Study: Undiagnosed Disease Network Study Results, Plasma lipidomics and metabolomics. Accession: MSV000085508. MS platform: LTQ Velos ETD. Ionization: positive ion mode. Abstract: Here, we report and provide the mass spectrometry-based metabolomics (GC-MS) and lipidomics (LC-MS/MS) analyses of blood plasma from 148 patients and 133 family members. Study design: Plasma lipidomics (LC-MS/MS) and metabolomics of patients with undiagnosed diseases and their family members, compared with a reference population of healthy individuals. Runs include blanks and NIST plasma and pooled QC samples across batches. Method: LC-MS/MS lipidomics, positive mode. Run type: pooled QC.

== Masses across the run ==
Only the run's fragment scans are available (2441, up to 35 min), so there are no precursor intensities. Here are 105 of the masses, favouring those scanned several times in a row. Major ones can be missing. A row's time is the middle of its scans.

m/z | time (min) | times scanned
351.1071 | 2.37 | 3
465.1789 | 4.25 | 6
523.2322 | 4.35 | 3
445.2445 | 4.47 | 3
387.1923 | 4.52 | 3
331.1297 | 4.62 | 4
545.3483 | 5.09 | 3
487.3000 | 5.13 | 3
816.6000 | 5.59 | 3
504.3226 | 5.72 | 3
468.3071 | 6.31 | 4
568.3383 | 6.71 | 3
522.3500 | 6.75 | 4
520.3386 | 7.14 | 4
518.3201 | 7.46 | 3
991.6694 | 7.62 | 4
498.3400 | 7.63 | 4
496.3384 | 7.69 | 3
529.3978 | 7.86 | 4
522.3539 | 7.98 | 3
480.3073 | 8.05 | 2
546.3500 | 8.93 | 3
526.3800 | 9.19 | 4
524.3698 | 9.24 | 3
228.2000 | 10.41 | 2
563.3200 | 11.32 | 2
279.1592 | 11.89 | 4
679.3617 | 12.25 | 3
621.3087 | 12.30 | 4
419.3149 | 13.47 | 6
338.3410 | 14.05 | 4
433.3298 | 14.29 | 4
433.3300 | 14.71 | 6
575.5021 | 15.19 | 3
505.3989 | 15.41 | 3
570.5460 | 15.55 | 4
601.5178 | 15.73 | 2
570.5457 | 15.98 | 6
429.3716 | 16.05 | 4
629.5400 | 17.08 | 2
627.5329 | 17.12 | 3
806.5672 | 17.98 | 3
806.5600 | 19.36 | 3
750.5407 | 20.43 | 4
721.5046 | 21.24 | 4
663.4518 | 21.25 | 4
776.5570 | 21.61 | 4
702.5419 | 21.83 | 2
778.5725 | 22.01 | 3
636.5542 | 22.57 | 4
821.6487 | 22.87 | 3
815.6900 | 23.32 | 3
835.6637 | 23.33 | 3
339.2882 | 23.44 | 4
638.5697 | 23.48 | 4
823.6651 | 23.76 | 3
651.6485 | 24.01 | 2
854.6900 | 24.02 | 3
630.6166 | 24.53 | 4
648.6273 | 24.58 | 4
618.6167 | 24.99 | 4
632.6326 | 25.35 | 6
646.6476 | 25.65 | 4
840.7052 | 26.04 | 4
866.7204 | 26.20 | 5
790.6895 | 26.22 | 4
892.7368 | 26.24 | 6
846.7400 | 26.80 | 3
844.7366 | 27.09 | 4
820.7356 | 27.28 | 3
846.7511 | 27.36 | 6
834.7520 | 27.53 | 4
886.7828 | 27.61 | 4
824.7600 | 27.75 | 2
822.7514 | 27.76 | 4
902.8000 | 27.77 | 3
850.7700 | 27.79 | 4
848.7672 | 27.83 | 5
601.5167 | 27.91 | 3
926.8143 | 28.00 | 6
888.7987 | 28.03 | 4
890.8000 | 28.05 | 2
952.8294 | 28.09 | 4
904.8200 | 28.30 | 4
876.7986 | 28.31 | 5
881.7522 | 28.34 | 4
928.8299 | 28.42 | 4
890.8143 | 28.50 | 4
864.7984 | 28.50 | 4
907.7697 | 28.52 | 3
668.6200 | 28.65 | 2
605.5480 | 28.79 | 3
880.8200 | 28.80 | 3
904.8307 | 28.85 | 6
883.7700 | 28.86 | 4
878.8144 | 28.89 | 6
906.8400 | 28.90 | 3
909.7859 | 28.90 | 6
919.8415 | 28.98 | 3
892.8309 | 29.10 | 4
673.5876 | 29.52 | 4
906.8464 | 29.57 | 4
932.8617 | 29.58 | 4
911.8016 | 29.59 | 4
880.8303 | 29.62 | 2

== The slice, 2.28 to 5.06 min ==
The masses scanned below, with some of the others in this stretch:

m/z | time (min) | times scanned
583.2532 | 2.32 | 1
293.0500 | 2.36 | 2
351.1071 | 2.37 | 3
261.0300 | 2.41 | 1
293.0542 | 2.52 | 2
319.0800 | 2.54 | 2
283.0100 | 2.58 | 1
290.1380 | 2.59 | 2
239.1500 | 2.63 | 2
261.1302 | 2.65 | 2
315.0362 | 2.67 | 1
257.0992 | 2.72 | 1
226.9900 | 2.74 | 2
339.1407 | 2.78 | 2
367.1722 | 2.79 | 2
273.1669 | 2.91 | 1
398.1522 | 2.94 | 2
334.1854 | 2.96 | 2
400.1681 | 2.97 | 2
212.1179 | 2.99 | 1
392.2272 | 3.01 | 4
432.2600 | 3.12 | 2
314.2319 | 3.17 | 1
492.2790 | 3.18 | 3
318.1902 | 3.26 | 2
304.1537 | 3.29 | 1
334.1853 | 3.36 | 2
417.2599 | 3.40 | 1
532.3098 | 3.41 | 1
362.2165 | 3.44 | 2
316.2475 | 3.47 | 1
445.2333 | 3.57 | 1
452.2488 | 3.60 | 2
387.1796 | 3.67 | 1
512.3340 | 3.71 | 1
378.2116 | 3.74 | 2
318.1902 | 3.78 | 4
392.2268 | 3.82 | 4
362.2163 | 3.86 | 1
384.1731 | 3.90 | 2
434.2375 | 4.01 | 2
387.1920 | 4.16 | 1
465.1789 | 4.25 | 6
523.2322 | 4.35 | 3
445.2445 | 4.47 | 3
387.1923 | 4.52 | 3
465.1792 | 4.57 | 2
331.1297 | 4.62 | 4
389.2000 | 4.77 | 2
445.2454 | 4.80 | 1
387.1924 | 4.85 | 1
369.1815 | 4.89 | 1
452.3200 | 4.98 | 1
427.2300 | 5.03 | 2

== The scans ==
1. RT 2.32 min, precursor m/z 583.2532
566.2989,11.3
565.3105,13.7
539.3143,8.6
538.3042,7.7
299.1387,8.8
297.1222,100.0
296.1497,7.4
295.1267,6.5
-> The ion is C33H35N4O6+.
Fragment ions: 296.1497 = C15H22NO5+; 297.1222 = C17H17N2O3+; 299.1387 = C17H19N2O3+

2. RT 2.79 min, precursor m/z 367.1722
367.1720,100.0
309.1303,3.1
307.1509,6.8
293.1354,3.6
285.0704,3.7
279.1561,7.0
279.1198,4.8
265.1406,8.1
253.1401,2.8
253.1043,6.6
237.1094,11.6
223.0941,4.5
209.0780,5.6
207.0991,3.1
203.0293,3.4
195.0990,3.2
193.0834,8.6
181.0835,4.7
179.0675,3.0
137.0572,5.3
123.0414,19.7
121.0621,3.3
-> C17H28NaO7+; most likely C17H28O7 as [M+Na]+. No structure assigned.
Fragment ions: 121.0621 = C6H10NaO+; 123.0414 = C5H8NaO2+; 137.0572 = C6H10NaO2+; 179.0675 = C8H12NaO3+; 181.0835 = C8H14NaO3+; 193.0834 = C9H14NaO3+; 195.0990 = C9H16NaO3+; 207.0991 = C10H16NaO3+; 209.0780 = C9H14NaO4+; 223.0941 = C10H16NaO4+; 237.1094 = C11H18NaO4+; 253.1043 = C11H18NaO5+; 253.1401 = C12H22NaO4+; 265.1406 = C13H22NaO4+; 279.1198 = C13H20NaO5+ (C4H8O2 lost); 279.1561 = C14H24NaO4+ (C3H4O3 lost); 293.1354 = C14H22NaO5+ (C3H6O2 lost); 307.1509 = C15H24NaO5+ (C2H4O2 lost); 309.1303 = C14H22NaO6+ (C3H6O lost); 367.1720 = C17H28NaO7+ (precursor)

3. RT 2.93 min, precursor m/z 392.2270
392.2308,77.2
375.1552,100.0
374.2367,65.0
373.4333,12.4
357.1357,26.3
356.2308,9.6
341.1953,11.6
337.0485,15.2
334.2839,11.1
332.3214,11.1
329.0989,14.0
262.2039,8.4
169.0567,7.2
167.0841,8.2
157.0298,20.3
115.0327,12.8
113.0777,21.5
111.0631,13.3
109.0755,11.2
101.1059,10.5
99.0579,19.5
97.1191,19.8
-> Ion formula probably C19H30N5O4+. This scan alone may not settle the call. Much of the strong signal is not assigned to this ion.

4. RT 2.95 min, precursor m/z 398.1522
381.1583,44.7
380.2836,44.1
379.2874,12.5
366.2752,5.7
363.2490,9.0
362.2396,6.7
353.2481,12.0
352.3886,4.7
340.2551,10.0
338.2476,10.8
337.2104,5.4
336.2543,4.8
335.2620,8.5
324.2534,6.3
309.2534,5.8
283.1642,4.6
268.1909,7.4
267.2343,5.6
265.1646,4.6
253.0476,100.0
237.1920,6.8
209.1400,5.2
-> The ion is C21H24N3O3S+. This scan alone may not settle the call.

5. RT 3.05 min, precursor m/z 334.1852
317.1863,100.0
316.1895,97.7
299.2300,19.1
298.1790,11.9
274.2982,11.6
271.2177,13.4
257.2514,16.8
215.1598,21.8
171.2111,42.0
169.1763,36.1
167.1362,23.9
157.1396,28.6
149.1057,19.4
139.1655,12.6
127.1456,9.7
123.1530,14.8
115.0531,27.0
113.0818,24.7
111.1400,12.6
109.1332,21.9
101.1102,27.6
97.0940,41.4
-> The ion is C15H28NO7+. This scan alone may not settle the call.

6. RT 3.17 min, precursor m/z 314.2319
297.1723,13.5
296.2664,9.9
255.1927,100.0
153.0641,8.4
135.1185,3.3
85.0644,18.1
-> Ion formula probably C17H32NO4+. This scan alone may not settle the call.

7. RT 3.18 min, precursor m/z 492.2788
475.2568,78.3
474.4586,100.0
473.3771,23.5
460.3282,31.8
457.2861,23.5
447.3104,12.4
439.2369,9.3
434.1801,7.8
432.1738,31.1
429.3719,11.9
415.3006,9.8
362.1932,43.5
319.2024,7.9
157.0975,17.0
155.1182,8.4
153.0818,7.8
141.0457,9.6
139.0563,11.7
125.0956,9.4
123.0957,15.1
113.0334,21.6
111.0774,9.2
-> The ion is C23H42NO10+. This scan alone may not settle the call.

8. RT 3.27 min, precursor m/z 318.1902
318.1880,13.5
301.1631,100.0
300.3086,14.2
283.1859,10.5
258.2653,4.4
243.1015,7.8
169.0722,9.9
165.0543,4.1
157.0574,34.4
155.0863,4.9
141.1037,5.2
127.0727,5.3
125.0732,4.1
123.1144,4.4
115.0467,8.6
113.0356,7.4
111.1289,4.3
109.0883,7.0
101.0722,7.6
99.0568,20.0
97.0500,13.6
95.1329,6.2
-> C15H28NO6+; most likely C15H24O6 as [M+NH4]+. No structure assigned. This scan alone may not settle the call.
Fragment ions: 155.0863 = C12H11+; 165.0543 = C9H9O3+; 301.1631 = C15H25O6+ (NH3 lost); 318.1880 = C15H28NO6+ (precursor)
Structure candidates for C15H24O6 [M+NH4]+, most likely first: CC=COC1C(C2COC(C)(C)O2)OC2OC(C)(C)OC21, p=10%; none of these, p=90%

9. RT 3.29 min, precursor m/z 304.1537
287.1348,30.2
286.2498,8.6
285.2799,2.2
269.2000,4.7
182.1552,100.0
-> Ion formula probably C17H22NO4+. This scan alone may not settle the call.

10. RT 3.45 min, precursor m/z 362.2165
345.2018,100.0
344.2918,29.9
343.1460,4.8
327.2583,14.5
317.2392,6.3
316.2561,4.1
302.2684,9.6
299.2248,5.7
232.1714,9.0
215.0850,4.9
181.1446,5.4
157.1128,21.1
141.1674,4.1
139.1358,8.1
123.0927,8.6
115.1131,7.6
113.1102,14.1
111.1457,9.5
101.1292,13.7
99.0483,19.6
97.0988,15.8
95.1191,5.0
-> The ion is C17H32NO7+. This scan alone may not settle the call. Much of the strong signal is not assigned to this ion.

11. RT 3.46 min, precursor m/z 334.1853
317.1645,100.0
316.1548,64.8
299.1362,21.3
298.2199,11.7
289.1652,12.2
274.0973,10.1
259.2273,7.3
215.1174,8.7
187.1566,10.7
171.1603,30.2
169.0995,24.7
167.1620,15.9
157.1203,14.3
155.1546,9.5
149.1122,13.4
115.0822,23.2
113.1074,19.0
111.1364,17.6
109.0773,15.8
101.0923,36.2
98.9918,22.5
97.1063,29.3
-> The ion is C15H28NO7+. This scan alone may not settle the call. Much of the strong signal is not assigned to this ion.

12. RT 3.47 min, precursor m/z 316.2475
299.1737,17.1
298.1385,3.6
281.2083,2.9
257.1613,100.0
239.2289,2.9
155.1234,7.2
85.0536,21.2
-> The ion is C17H34NO4+. This scan alone may not settle the call.

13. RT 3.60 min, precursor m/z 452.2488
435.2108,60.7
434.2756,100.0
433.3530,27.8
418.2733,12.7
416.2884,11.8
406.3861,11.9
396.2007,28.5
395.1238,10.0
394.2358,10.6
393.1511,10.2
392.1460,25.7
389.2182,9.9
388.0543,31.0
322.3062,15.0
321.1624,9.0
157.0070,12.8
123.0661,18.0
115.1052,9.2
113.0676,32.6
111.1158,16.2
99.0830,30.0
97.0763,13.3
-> By mass alone: 123.0661 C5H7N4+, 97.0763 C5H9N2+.

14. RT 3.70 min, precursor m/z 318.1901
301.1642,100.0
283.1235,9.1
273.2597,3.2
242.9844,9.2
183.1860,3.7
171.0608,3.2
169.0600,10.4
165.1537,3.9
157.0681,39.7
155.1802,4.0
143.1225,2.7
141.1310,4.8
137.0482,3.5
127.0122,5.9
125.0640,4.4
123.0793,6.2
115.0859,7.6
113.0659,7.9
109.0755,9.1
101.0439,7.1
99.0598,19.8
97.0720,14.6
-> Ion formula probably C15H28NO6+. This scan alone may not settle the call.
Fragment ions: 123.0793 = C8H11O+; 301.1642 = C15H25O6+ (NH3 lost)

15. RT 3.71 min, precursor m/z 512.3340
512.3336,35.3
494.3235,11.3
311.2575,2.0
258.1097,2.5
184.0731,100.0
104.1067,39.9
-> Tentatively the lipid LPC 16:0;O (C24H50NO8P, [M+H]+).
Fragment ions: 104.1067 = C5H14NO+; 184.0731 = C5H15NO4P+; 494.3235 = C24H49NO7P+ (H2O lost); 512.3336 = C24H51NO8P+ (precursor)

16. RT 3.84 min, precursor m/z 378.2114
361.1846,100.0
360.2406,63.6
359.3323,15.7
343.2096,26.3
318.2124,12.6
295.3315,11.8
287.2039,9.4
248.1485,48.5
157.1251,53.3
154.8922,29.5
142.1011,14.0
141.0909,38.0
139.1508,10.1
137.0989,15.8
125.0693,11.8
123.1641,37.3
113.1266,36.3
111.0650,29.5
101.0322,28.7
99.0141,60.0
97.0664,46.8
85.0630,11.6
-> Losses from the precursor: NH3 to 361.1846. By mass alone: 141.0909 C8H13O2+.

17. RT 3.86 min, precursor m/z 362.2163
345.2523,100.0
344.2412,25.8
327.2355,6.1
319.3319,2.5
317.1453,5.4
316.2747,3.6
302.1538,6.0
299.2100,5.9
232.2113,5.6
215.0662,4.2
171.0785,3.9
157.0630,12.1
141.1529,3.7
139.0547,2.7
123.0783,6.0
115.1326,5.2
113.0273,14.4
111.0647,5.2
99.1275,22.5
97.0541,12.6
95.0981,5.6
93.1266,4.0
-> The ion is C17H32NO7+. This scan alone may not settle the call. Much of the strong signal is not assigned to this ion.

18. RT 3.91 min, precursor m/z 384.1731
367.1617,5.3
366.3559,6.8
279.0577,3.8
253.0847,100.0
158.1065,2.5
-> Tentatively Quetiapine, OCCOCCN1CCN(C2=Nc3ccccc3Sc3ccccc32)CC1 (C21H25N3O2S, [M+H]+).
Fragment ions: 253.0847 = C14H11N3O2+•
Structure candidates for C21H25N3O2S [M+H]+, most likely first: Quetiapine, OCCOCCN1CCN(C2=Nc3ccccc3Sc3ccccc32)CC1, p=62%; none of these, p=38%

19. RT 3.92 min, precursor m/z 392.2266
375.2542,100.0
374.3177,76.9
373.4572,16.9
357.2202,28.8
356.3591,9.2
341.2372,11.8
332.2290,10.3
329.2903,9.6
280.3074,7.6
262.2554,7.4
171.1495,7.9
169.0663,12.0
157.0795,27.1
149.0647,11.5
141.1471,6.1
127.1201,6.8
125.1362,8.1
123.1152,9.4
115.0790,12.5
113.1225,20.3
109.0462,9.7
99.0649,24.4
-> Ion formula probably C18H34NO8+. This scan alone may not settle the call. Much of the strong signal is not assigned to this ion.

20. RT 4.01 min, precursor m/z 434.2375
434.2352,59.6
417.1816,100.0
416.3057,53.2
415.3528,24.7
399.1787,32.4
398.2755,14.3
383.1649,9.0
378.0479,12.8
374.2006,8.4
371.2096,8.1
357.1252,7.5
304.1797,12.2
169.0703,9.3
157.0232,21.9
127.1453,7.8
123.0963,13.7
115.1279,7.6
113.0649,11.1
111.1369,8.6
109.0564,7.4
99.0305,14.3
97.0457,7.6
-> Ion formula probably C20H36NO9+. This scan alone may not settle the call.

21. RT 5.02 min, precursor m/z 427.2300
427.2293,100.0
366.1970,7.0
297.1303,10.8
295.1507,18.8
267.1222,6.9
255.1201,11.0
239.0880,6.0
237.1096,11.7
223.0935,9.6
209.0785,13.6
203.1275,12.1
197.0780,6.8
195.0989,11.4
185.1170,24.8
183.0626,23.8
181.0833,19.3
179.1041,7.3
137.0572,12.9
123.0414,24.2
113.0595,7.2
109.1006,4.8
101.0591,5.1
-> C20H36NaO8+; most likely C20H36O8 as [M+Na]+. No structure assigned.
Fragment ions: 101.0591 = C5H9O2+; 109.1006 = C8H13+; 113.0595 = C6H9O2+; 123.0414 = C5H8NaO2+; 137.0572 = C6H10NaO2+; 179.1041 = C9H16NaO2+; 181.0833 = C8H14NaO3+; 183.0626 = C7H12NaO4+; 185.1170 = C10H17O3+; 195.0989 = C9H16NaO3+; 197.0780 = C8H14NaO4+; 203.1275 = C10H19O4+; 209.0785 = C9H14NaO4+; 223.0935 = C10H16NaO4+; 237.1096 = C11H18NaO4+; 239.0880 = C10H16NaO5+; 255.1201 = C11H20NaO5+; 295.1507 = C14H24NaO5+; 297.1303 = C13H22NaO6+; 427.2293 = C20H36NaO8+ (precursor)

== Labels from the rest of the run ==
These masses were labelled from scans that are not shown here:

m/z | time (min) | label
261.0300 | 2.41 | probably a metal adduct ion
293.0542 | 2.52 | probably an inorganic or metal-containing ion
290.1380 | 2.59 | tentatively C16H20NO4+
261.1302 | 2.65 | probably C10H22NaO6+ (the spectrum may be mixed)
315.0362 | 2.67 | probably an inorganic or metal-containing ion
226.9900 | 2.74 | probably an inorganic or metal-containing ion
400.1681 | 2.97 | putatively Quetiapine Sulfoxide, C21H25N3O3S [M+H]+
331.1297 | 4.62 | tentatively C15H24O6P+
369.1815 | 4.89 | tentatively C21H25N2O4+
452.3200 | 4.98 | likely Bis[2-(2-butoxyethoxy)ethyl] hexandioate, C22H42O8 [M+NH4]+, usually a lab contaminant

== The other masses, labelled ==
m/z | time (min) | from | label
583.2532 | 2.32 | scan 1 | C33H35N4O6+
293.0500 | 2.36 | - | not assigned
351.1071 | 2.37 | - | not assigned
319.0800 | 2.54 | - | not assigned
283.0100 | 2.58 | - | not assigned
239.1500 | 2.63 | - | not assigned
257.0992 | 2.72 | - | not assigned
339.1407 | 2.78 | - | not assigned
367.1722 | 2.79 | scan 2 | probably C17H28O7 [M+Na]+
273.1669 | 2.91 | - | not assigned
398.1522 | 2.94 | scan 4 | probably C21H24N3O3S+
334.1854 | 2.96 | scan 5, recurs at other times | probably C15H28NO7+ (perhaps background, or a peak's tail)
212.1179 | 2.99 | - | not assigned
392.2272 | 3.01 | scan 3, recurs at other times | tentatively C19H30N5O4+ (the spectrum may be mixed) (perhaps background, or a peak's tail)
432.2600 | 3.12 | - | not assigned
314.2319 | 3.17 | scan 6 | tentatively C17H32NO4+
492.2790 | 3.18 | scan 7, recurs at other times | probably C23H42NO10+ (perhaps background, or a peak's tail)
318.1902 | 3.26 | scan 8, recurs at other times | probably C15H24O6 [M+NH4]+ (perhaps background, or a peak's tail)
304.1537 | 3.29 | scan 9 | tentatively C17H22NO4+
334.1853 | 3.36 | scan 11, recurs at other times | probably C15H28NO7+ (the spectrum may be mixed) (perhaps background, or a peak's tail)
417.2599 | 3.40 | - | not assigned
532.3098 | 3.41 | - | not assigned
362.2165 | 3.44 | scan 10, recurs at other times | probably C17H32NO7+ (the spectrum may be mixed) (perhaps background, or a peak's tail)
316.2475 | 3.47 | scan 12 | probably C17H34NO4+
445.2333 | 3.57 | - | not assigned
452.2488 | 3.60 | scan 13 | not assigned
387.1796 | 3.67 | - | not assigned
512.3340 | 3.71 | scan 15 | tentatively LPC 16:0;O, C24H50NO8P [M+H]+
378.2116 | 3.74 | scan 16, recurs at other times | not assigned (perhaps background, or a peak's tail)
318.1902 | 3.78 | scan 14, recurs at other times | tentatively C15H28NO6+ (perhaps background, or a peak's tail)
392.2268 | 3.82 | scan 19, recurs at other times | tentatively C18H34NO8+ (the spectrum may be mixed) (perhaps background, or a peak's tail)
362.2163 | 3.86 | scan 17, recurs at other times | probably C17H32NO7+ (the spectrum may be mixed) (perhaps background, or a peak's tail)
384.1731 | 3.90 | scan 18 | tentatively Quetiapine, C21H25N3O2S [M+H]+
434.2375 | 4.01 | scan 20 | tentatively C20H36NO9+
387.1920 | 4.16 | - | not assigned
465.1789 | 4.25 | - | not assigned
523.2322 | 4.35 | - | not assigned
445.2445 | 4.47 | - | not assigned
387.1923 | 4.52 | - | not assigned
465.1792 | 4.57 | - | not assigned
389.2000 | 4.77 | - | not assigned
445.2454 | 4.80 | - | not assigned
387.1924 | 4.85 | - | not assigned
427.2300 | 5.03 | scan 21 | probably C20H36O8 [M+Na]+